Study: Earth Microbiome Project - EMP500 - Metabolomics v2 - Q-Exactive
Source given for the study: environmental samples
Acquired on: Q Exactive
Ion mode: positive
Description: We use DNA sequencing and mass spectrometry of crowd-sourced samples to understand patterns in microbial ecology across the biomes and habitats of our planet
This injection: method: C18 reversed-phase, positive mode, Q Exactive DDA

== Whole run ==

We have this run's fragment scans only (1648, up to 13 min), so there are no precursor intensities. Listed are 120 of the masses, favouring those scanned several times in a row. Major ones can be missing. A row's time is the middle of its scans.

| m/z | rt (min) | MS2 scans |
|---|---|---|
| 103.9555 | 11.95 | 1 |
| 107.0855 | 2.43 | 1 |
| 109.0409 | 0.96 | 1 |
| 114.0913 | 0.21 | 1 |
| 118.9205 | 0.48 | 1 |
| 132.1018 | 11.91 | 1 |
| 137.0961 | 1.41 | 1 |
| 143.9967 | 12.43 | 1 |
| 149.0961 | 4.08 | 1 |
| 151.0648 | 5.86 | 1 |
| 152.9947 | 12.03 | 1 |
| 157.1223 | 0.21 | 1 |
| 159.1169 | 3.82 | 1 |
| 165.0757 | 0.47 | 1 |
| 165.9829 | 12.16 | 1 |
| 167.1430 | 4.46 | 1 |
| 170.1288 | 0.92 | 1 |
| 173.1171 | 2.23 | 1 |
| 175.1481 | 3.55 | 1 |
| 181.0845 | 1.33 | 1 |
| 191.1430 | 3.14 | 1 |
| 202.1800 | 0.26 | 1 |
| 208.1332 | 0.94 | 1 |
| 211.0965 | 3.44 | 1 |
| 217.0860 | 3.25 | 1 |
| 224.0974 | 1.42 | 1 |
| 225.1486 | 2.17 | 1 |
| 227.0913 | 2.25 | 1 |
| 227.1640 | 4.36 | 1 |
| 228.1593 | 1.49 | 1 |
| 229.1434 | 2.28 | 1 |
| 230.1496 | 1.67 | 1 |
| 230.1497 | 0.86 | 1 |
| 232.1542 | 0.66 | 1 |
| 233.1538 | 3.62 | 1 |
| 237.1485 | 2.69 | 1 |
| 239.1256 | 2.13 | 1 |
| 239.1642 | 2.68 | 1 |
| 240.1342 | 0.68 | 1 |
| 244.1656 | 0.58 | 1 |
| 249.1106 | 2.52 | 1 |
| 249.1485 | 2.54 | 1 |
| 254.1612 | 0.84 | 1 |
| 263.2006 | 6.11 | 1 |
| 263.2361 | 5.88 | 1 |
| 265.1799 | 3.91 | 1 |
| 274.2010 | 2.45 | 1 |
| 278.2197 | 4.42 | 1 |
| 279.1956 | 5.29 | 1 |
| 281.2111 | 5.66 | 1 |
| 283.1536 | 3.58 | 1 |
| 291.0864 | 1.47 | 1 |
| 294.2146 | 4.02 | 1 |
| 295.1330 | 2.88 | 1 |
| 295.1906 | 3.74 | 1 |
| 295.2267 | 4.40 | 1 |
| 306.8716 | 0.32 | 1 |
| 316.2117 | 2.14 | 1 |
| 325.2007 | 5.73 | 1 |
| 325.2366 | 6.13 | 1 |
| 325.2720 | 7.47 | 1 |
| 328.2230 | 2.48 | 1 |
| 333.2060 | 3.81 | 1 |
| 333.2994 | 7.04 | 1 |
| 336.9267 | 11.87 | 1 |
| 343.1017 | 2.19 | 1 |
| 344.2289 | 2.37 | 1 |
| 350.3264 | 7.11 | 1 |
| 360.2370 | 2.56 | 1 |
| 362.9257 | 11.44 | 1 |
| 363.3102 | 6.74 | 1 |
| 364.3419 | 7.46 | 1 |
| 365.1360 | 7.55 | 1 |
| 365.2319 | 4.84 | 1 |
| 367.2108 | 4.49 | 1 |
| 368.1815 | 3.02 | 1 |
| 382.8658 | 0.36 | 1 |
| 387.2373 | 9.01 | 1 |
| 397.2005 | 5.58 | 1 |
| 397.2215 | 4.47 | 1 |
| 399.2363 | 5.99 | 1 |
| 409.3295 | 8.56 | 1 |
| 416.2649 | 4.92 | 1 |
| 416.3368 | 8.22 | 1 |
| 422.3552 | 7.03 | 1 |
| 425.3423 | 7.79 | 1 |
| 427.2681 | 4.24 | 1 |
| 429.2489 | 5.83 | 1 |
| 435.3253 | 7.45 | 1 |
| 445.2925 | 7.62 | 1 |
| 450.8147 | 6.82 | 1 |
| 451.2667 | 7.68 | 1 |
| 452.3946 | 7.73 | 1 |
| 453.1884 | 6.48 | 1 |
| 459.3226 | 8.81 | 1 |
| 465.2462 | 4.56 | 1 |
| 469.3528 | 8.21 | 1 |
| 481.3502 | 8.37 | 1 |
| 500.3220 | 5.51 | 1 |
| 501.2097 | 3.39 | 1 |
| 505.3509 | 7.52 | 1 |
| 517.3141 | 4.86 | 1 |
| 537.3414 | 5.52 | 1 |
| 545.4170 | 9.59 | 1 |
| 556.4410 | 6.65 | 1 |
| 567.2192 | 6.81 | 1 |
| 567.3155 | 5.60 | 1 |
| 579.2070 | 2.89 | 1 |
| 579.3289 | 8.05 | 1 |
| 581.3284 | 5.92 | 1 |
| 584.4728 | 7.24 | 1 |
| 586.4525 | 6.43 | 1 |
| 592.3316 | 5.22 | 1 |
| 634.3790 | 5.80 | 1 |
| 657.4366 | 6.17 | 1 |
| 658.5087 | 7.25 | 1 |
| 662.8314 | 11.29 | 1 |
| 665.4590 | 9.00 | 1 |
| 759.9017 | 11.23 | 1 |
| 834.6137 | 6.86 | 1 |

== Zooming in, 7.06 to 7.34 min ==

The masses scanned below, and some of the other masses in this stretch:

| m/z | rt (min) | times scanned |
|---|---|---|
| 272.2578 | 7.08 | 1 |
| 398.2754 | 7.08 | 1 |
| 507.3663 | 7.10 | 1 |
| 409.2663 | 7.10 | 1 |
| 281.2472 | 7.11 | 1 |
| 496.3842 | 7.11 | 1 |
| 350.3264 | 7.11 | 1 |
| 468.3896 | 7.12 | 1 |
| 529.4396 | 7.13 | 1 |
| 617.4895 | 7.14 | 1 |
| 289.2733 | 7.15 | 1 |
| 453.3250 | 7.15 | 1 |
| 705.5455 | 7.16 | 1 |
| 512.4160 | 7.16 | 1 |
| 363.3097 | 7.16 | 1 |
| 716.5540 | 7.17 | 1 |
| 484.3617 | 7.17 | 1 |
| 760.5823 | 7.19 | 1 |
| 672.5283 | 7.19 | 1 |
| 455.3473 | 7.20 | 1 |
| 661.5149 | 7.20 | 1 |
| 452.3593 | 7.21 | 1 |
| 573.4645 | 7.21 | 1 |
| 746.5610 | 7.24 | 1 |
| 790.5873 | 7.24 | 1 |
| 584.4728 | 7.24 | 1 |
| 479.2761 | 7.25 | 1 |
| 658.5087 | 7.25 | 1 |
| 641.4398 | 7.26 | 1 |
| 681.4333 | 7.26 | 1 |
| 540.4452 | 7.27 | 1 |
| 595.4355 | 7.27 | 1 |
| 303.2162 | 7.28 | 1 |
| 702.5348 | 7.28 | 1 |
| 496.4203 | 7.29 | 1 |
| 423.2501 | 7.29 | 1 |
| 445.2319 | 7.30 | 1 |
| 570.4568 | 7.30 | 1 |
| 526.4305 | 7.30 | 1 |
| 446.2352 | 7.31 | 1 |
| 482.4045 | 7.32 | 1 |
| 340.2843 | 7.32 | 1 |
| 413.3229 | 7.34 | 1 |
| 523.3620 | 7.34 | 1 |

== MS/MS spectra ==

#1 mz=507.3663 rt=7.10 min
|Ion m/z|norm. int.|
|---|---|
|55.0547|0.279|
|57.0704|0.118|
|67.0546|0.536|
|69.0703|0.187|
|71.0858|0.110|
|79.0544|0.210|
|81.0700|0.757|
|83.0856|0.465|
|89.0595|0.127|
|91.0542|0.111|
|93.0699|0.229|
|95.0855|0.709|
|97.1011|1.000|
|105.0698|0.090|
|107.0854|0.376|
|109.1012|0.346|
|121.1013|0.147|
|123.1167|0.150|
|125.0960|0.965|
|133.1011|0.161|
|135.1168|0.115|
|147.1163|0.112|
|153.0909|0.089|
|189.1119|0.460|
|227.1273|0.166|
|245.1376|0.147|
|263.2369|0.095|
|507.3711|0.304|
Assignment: Best ion formula, uncertain: C30H51O6+.
Peaks:
55.0547: C4H7+
57.0704: C4H9+
67.0546: C5H7+
69.0703: C5H9+
71.0858: C5H11+
79.0544: C6H7+
81.0700: C6H9+
83.0856: C6H11+
91.0542: C7H7+
93.0699: C7H9+
95.0855: C7H11+
97.1011: C7H13+
105.0698: C8H9+
107.0854: C8H11+
109.1012: C8H13+
123.1167: C9H15+
125.0960: C8H13O+
133.1011: C10H13+
135.1168: C10H15+
147.1163: C11H15+
153.0909: C9H13O2+
189.1119: C9H17O4+
227.1273: C12H19O4+
245.1376: C12H21O5+
263.2369: C18H31O+
507.3711: C30H51O6+ precursor

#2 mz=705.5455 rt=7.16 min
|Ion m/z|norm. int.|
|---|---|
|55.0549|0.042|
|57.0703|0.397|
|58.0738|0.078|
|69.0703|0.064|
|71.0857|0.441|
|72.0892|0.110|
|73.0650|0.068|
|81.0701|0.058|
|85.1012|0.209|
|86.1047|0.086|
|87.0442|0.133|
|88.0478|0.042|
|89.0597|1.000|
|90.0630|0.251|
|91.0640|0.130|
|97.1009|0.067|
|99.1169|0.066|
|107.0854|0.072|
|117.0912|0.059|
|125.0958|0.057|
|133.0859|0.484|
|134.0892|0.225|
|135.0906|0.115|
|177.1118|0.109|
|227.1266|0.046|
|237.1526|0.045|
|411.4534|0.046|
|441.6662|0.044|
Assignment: Best ion formula, uncertain: C34H77N2O12+. Another ion of the same compound would help confirm this.
Peaks:
55.0549: C4H7+
57.0703: C4H9+
69.0703: C5H9+
71.0857: C5H11+
73.0650: C4H9O+
81.0701: C6H9+
85.1012: C6H13+
87.0442: C4H7O2+
89.0597: C4H9O2+
97.1009: C7H13+
99.1169: C7H15+
107.0854: C8H11+
117.0912: C6H13O2+
125.0958: C8H13O+
133.0859: C6H13O3+
177.1118: C8H17O4+

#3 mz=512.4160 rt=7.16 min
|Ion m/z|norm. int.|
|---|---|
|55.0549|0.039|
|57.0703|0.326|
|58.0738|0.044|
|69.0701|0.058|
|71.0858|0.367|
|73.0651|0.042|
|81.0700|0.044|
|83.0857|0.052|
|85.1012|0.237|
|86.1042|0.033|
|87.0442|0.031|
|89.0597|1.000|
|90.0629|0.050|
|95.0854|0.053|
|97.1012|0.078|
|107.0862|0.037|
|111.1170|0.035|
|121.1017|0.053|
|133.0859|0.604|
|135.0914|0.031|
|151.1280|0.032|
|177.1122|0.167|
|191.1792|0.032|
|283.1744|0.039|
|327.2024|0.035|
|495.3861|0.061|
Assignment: Tentatively Dodecylheptaglycol, CCCCCCCCCCCCOCCOCCOCCOCCOCCOCCOCCO or a related isomer (C26H54O8, [M+NH4]+).
Peaks:
57.0703: C4H9+
69.0701: C5H9+
71.0858: C5H11+
73.0651: C4H9O+
81.0700: C6H9+
83.0857: C6H11+
85.1012: C6H13+
89.0597: C4H9O2+
95.0854: C7H11+
97.1012: C7H13+
133.0859: C6H13O3+
177.1122: C8H17O4+

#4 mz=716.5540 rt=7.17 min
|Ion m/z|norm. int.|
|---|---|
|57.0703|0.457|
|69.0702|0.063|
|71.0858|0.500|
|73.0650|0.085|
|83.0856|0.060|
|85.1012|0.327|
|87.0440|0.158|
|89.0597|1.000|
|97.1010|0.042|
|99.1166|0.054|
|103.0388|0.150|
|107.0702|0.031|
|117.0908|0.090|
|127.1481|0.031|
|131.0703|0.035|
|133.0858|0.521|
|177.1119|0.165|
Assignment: Tentatively CCCCCCCCCCCCCCOCCOCCOCCOCCOCCOCCOCCOCCOCCOCCOCCO or a related isomer (C36H74O12, [M+NH4]+). Class: Organooxygen compounds.
Peaks:
57.0703: C4H9+
69.0702: C5H9+
71.0858: C5H11+
73.0650: C4H9O+
83.0856: C6H11+
85.1012: C6H13+
87.0440: C4H7O2+
89.0597: C4H9O2+
97.1010: C7H13+
99.1166: C7H15+
103.0388: C4H7O3+
117.0908: C6H13O2+
133.0858: C6H13O3+
177.1119: C8H17O4+

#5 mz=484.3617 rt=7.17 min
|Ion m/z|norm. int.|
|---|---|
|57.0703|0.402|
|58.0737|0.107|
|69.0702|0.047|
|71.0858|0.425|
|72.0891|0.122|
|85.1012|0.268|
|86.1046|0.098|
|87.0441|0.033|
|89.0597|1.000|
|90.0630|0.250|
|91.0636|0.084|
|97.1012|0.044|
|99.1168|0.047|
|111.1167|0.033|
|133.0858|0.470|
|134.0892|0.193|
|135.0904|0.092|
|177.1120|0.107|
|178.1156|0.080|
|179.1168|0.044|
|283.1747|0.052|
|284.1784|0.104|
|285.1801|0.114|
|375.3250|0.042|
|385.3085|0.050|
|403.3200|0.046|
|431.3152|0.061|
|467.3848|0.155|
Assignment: C27H50NO6+; most likely C27H46O6 as [M+NH4]+. No structure assigned.
Peaks:
57.0703: C4H9+
69.0702: C5H9+
71.0858: C5H11+
85.1012: C6H13+
97.1012: C7H13+
99.1168: C7H15+
375.3250: C25H43O2+ loss of C2H7NO4
403.3200: C26H43O3+
431.3152: C27H43O4+ loss of 2 H2O + NH3

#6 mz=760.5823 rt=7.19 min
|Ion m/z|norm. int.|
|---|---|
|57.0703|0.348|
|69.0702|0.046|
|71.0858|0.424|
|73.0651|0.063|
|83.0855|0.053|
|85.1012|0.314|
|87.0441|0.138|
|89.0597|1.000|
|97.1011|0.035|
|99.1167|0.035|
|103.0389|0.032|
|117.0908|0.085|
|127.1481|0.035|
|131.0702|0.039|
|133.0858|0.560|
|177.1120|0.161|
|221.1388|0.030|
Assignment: Fragments with one fitting formula: 133.0858 C6H13O3+, 117.0908 C6H13O2+, 89.0597 C4H9O2+, 87.0441 C4H7O2+, 85.1012 C6H13+, 83.0855 C6H11+, 73.0651 C4H9O+, 71.0858 C5H11+, 57.0703 C4H9+. Often a marker: 133.0858 (polyethylene glycol unit), 89.0597 (polyethylene glycol unit); isomers are possible. Formula: undetermined. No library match.

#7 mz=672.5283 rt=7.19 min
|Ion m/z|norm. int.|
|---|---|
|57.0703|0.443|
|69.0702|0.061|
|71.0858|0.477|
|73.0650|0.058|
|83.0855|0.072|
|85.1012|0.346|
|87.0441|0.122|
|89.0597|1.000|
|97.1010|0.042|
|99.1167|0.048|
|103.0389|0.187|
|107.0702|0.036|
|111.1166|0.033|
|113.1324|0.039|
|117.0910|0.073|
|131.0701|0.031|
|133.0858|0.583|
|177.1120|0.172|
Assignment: Tentatively CCCCCCCCCCCCCCOCCOCCOCCOCCOCCOCCOCCOCCOCCOCCO or a related isomer (C34H70O11, [M+NH4]+).
Peaks:
57.0703: C4H9+
69.0702: C5H9+
71.0858: C5H11+
73.0650: C4H9O+
83.0855: C6H11+
85.1012: C6H13+
87.0441: C4H7O2+
89.0597: C4H9O2+
97.1010: C7H13+
99.1167: C7H15+
103.0389: C4H7O3+
117.0910: C6H13O2+
133.0858: C6H13O3+
177.1120: C8H17O4+

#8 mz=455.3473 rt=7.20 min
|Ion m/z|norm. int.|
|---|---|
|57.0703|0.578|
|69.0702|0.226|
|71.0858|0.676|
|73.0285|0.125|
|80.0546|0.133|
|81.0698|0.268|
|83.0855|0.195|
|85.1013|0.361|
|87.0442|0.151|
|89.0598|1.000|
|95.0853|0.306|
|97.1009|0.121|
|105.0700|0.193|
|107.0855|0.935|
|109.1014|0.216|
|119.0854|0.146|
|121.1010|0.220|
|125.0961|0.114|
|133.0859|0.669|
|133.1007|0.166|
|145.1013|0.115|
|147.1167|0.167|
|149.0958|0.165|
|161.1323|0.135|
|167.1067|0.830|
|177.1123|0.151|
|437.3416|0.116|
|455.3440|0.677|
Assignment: Fragments with one fitting formula: 167.1067 C10H15O2+, 161.1323 C12H17+, 149.0958 C10H13O+, 147.1167 C11H15+, 145.1013 C11H13+, 133.1007 C10H13+, 133.0859 C6H13O3+, 125.0961 C8H13O+, 119.0854 C9H11+, 109.1014 C8H13+, 107.0855 C8H11+, 105.0700 C8H9+, 97.1009 C7H13+, 95.0853 C7H11+, 89.0598 C4H9O2+, 87.0442 C4H7O2+, 85.1013 C6H13+, 83.0855 C6H11+, 81.0698 C6H9+, 73.0285 C3H5O2+, 71.0858 C5H11+, 69.0702 C5H9+, 57.0703 C4H9+. Often a marker: 133.0859 (polyethylene glycol unit), 89.0598 (polyethylene glycol unit); isomers are possible. Formula: undetermined. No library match.

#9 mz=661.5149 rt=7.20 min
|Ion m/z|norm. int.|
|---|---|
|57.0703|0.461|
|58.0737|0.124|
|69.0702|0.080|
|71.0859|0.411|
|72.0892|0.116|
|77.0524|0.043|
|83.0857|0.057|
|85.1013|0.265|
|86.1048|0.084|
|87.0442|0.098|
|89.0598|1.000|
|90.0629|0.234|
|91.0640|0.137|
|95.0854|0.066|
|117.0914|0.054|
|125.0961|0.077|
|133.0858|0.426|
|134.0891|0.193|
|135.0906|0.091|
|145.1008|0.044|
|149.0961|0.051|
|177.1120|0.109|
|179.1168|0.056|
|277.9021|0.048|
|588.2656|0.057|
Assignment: Best ion formula, uncertain: C39H69N2O6+. This spectrum alone may not be enough to confirm it.
Peaks:
57.0703: C4H9+
69.0702: C5H9+
71.0859: C5H11+
83.0857: C6H11+
85.1013: C6H13+
87.0442: C4H7O2+
95.0854: C7H11+
117.0914: C6H13O2+
125.0961: C8H13O+
145.1008: C11H13+
149.0961: C10H13O+

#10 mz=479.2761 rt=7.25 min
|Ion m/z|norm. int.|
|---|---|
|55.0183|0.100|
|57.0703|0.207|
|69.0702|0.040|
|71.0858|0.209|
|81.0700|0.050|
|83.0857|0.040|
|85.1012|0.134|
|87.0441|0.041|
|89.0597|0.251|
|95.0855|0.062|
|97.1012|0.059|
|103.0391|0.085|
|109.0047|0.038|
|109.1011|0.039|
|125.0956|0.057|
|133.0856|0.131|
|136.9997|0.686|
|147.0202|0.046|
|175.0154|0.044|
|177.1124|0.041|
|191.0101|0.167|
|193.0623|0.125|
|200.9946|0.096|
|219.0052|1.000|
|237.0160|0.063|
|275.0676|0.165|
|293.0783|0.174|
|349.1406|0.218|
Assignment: Best ion formula, uncertain: C28H40NaO5+. This scan alone may not settle the call.
Peaks:
55.0183: C3H3O+
57.0703: C4H9+
69.0702: C5H9+
71.0858: C5H11+
81.0700: C6H9+
83.0857: C6H11+
85.1012: C6H13+
87.0441: C4H7O2+
95.0855: C7H11+
97.1012: C7H13+
103.0391: C4H7O3+
125.0956: C8H13O+
193.0623: C12H10NaO+
293.0783: C16H14NaO4+ loss of C12H26O
349.1406: C20H22NaO4+ loss of C8H18O

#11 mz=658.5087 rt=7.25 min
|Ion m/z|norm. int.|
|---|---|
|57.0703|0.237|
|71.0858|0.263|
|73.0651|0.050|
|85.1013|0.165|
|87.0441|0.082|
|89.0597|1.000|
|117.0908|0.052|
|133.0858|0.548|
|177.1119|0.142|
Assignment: Tentatively C13-Alcohol-10-ethoxylate, CCCCCCCCCCCCCOCCOCCOCCOCCOCCOCCOCCOCCOCCOCCO or a related isomer (C33H68O11, [M+NH4]+).
Structure candidates for C33H68O11 [M+NH4]+, most likely first:
C13-Alcohol-10-ethoxylate, CCCCCCCCCCCCCOCCOCCOCCOCCOCCOCCOCCOCCOCCOCCO 0.38
CC(C)CCCCCCCCCCOCCOCCOCCOCCOCCOCCOCCOCCOCCOCCO 0.04
none of these 0.58
Peaks:
57.0703: C4H9+
71.0858: C5H11+
73.0651: C4H9O+
85.1013: C6H13+
87.0441: C4H7O2+
89.0597: C4H9O2+
117.0908: C6H13O2+
133.0858: C6H13O3+
177.1119: C8H17O4+

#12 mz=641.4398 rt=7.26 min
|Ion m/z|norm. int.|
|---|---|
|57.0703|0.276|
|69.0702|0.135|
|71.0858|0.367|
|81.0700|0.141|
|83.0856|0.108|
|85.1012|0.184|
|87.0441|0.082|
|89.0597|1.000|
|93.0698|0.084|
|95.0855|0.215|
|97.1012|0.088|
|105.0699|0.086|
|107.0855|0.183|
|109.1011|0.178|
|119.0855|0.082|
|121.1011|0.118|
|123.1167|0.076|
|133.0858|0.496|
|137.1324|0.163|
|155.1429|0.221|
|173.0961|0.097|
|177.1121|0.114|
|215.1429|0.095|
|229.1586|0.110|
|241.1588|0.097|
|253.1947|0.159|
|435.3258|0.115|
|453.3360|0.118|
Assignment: Best ion formula, uncertain: C39H61O7+. Another ion of the same compound would help confirm this.
Peaks:
57.0703: C4H9+
69.0702: C5H9+
71.0858: C5H11+
81.0700: C6H9+
83.0856: C6H11+
85.1012: C6H13+
87.0441: C4H7O2+
93.0698: C7H9+
95.0855: C7H11+
97.1012: C7H13+
105.0699: C8H9+
107.0855: C8H11+
109.1011: C8H13+
119.0855: C9H11+
123.1167: C9H15+
137.1324: C10H17+
155.1429: C10H19O+
173.0961: C12H13O+
215.1429: C15H19O+
229.1586: C16H21O+
241.1588: C17H21O+
253.1947: C19H25+
435.3258: C30H43O2+
453.3360: C30H45O3+ loss of C9H16O4

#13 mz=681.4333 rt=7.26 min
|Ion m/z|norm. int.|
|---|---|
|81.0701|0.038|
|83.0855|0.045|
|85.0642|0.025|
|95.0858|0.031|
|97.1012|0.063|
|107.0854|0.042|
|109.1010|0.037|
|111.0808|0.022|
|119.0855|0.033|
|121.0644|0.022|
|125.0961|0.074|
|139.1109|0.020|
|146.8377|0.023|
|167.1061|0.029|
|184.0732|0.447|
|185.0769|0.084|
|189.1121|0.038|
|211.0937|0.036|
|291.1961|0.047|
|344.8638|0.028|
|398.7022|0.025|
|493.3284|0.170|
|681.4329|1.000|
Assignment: Fragments with one fitting formula: 125.0961 C8H13O+, 119.0855 C9H11+, 109.1010 C8H13+, 107.0854 C8H11+, 97.1012 C7H13+, 95.0858 C7H11+, 83.0855 C6H11+, 81.0701 C6H9+. Ranked ion formulas (unconfirmed): C39H62NaO8+, score 0.33. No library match.

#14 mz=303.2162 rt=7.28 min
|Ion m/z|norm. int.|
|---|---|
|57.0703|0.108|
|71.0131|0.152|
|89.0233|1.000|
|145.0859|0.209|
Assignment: [M+H]+ of C16H30O5; best candidate, uncertain: dibutyl 2-butoxybutanedioate, CCCCOC(=O)CC(OCCCC)C(=O)OCCCC.
Structure candidates for C16H30O5 [M+H]+, most likely first:
dibutyl 2-butoxybutanedioate, CCCCOC(=O)CC(OCCCC)C(=O)OCCCC 0.60
bis(2-methylpropyl) 2-(2-methylpropoxy)butanedioate, CC(C)COC(=O)CC(OCC(C)C)C(=O)OCC(C)C 0.09
none of these 0.31
Peaks:
57.0703: C4H9+
71.0131: C3H3O2+
89.0233: C3H5O3+
145.0859: C7H13O3+ loss of C9H18O2

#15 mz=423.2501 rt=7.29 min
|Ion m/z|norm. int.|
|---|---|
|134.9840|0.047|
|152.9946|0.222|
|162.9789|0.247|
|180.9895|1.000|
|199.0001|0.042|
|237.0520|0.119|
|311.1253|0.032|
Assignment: [M+H]+ of C20H39O7P; best candidate, uncertain: dibutyl 2-dibutoxyphosphorylbutanedioate, CCCCOC(=O)CC(C(=O)OCCCC)P(=O)(OCCCC)OCCCC.
Structure candidates for C20H39O7P [M+H]+, most likely first:
dibutyl 2-dibutoxyphosphorylbutanedioate, CCCCOC(=O)CC(C(=O)OCCCC)P(=O)(OCCCC)OCCCC 0.63
none of these 0.37
Peaks:
134.9840: C3H4O4P+
152.9946: C3H6O5P+
162.9789: C4H4O5P+
180.9895: C4H6O6P+
199.0001: C4H8O7P+
237.0520: C8H14O6P+ loss of C12H26O

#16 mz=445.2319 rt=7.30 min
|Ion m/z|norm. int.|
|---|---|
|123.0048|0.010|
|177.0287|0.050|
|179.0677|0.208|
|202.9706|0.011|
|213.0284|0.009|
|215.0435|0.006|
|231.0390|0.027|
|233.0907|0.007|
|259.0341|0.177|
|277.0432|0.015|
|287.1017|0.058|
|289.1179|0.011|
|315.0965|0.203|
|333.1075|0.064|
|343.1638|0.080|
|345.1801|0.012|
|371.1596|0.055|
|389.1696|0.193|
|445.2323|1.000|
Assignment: Comes out with scan 15, and the two masses fit one molecule, C20H39O7P, as [M+H]+ there and [M+Na]+ here. [M+Na]+ of C20H39O7P; best candidate, uncertain: dibutyl 2-dibutoxyphosphorylbutanedioate, CCCCOC(=O)CC(C(=O)OCCCC)P(=O)(OCCCC)OCCCC.
Structure candidates for C20H39O7P [M+Na]+, most likely first:
dibutyl 2-dibutoxyphosphorylbutanedioate, CCCCOC(=O)CC(C(=O)OCCCC)P(=O)(OCCCC)OCCCC 0.54
CC(C)COC(=O)CC(C(=O)OCC(C)C)P(=O)(OCC(C)C)OCC(C)C (in silico) 0.06
none of these 0.40
Peaks:
123.0048: C4H4NaO3+
177.0287: C4H11NaO4P+
179.0677: C8H12NaO3+
202.9706: C4H5NaO6P+
213.0284: C7H11NaO4P+
231.0390: C7H13NaO5P+
259.0341: C8H13NaO6P+ loss of C12H26O
287.1017: C11H21NaO5P+ loss of C9H18O2
289.1179: C11H23NaO5P+ loss of C9H16O2
315.0965: C12H21NaO6P+ loss of C8H18O
333.1075: C12H23NaO7P+ loss of C8H16
343.1638: C15H29NaO5P+ loss of C5H10O2
345.1801: C15H31NaO5P+ loss of C5H8O2
371.1596: C16H29NaO6P+ loss of C4H10O
389.1696: C16H31NaO7P+ loss of C4H8
445.2323: C20H39NaO7P+ precursor

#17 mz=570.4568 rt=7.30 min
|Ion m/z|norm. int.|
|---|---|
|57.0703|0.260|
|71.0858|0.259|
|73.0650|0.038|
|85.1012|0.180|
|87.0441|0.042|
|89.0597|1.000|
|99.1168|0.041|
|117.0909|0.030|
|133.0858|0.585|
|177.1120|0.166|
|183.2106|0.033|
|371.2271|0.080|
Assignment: Tentatively CCCCCCCCCCCCCOCCOCCOCCOCCOCCOCCOCCOCCO or a related isomer (C29H60O9, [M+NH4]+). Class: Organooxygen compounds.
Structure candidates for C29H60O9 [M+NH4]+, most likely first:
CCCCCCCCCCCCCOCCOCCOCCOCCOCCOCCOCCOCCO 0.41
CC(C)CCCCCCCCCCOCCOCCOCCOCCOCCOCCOCCOCCO 0.10
none of these 0.49
Peaks:
57.0703: C4H9+
71.0858: C5H11+
85.1012: C6H13+
87.0441: C4H7O2+
89.0597: C4H9O2+
99.1168: C7H15+
133.0858: C6H13O3+
177.1120: C8H17O4+
371.2271: C16H35O9+ loss of C13H29N

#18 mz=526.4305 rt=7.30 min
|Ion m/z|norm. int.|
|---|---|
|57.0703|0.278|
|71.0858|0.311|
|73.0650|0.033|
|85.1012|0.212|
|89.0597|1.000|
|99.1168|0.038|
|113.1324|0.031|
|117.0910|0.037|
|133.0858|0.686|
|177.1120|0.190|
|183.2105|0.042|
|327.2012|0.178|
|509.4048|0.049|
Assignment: Tentatively CCCCCCCCCCCCCOCCOCCOCCOCCOCCOCCOCCO or a related isomer (C27H56O8, [M+NH4]+).
Peaks:
57.0703: C4H9+
71.0858: C5H11+
85.1012: C6H13+
183.2105: C13H27+
327.2012: C14H31O8+ loss of C13H29N
509.4048: C27H57O8+ loss of NH3

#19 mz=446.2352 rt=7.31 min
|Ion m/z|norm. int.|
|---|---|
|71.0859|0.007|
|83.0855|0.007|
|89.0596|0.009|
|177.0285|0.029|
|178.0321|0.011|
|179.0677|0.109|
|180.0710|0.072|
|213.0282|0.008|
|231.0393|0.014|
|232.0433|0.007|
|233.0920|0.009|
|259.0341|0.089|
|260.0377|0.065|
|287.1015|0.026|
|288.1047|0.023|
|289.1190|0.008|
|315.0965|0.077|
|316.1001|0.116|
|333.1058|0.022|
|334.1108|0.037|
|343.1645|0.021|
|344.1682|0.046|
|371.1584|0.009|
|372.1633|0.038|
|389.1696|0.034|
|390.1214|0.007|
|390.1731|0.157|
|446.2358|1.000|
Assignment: Ion formula C20H39NaO7P+; adduct and structure open. What was isolated is the M+1 isotope of that ion.

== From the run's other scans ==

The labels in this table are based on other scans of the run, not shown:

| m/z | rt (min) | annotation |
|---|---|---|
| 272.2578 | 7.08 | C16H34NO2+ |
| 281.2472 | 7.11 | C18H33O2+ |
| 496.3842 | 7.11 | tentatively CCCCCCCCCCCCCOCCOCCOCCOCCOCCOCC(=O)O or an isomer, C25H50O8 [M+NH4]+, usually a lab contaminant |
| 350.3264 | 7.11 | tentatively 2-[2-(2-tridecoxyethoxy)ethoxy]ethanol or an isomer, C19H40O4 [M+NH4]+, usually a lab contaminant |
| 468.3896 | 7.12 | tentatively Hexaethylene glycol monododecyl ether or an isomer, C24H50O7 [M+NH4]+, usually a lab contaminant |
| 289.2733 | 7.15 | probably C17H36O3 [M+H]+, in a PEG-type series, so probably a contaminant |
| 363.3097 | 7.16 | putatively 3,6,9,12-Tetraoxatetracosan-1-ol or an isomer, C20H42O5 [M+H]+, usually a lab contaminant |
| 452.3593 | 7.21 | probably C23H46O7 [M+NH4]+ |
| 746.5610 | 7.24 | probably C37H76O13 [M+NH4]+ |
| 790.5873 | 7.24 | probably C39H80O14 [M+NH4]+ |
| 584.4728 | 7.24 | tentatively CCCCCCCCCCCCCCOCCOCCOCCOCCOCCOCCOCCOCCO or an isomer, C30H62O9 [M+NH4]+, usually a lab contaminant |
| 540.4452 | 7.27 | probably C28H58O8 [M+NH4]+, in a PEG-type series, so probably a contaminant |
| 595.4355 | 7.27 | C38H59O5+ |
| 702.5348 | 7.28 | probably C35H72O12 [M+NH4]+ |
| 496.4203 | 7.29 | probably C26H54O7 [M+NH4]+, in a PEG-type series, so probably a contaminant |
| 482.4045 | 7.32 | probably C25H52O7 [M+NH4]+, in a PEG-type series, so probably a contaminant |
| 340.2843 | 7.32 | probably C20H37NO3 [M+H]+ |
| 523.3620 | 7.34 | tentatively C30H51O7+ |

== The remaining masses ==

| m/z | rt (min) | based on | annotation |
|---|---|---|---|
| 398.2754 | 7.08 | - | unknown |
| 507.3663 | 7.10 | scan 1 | tentatively C30H51O6+ |
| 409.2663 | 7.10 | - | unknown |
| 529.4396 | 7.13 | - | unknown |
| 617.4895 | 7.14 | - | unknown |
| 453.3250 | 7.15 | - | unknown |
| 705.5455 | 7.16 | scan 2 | tentatively C34H77N2O12+ |
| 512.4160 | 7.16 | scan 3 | tentatively Dodecylheptaglycol or an isomer, C26H54O8 [M+NH4]+, usually a lab contaminant |
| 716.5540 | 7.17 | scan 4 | tentatively CCCCCCCCCCCCCCOCCOCCOCCOCCOCCOCCOCCOCCOCCOCCOCCO or an isomer, C36H74O12 [M+NH4]+, usually a lab contaminant |
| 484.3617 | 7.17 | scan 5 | probably C27H46O6 [M+NH4]+ |
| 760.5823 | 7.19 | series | probably a PEG-type polymer or detergent, one of a series 44.026 Da apart in neutral mass |
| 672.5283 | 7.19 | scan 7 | tentatively CCCCCCCCCCCCCCOCCOCCOCCOCCOCCOCCOCCOCCOCCOCCO or an isomer, C34H70O11 [M+NH4]+, usually a lab contaminant |
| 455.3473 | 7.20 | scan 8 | unknown |
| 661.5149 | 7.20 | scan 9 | tentatively C39H69N2O6+ |
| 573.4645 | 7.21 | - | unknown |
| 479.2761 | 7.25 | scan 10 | tentatively C28H40NaO5+ |
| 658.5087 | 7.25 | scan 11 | tentatively C13-Alcohol-10-ethoxylate or an isomer, C33H68O11 [M+NH4]+, usually a lab contaminant |
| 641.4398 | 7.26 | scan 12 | tentatively C39H61O7+ |
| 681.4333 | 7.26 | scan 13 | unknown |
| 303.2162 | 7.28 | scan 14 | tentatively dibutyl 2-butoxybutanedioate, C16H30O5 [M+H]+, usually a lab contaminant |
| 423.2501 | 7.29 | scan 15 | tentatively dibutyl 2-dibutoxyphosphorylbutanedioate, C20H39O7P [M+H]+, usually a lab contaminant |
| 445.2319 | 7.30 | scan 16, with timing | probably [M+Na]+ of the molecule that gives 423.2501 (tentatively dibutyl 2-dibutoxyphosphorylbutanedioate), usually a lab contaminant |
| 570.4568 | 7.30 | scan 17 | tentatively CCCCCCCCCCCCCOCCOCCOCCOCCOCCOCCOCCOCCO or an isomer, C29H60O9 [M+NH4]+, usually a lab contaminant |
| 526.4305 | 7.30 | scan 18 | tentatively CCCCCCCCCCCCCOCCOCCOCCOCCOCCOCCOCCO or an isomer, C27H56O8 [M+NH4]+, usually a lab contaminant |
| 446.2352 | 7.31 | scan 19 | perhaps an isotope peak of C20H39NaO7P+ |
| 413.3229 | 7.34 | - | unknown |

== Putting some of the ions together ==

- At 7.29 min, 2 masses probably come from one molecule, tentatively dibutyl 2-dibutoxyphosphorylbutanedioate (C20H39O7P), usually a lab contaminant: 423.2501 [M+H]+ and 445.2319 [M+Na]+.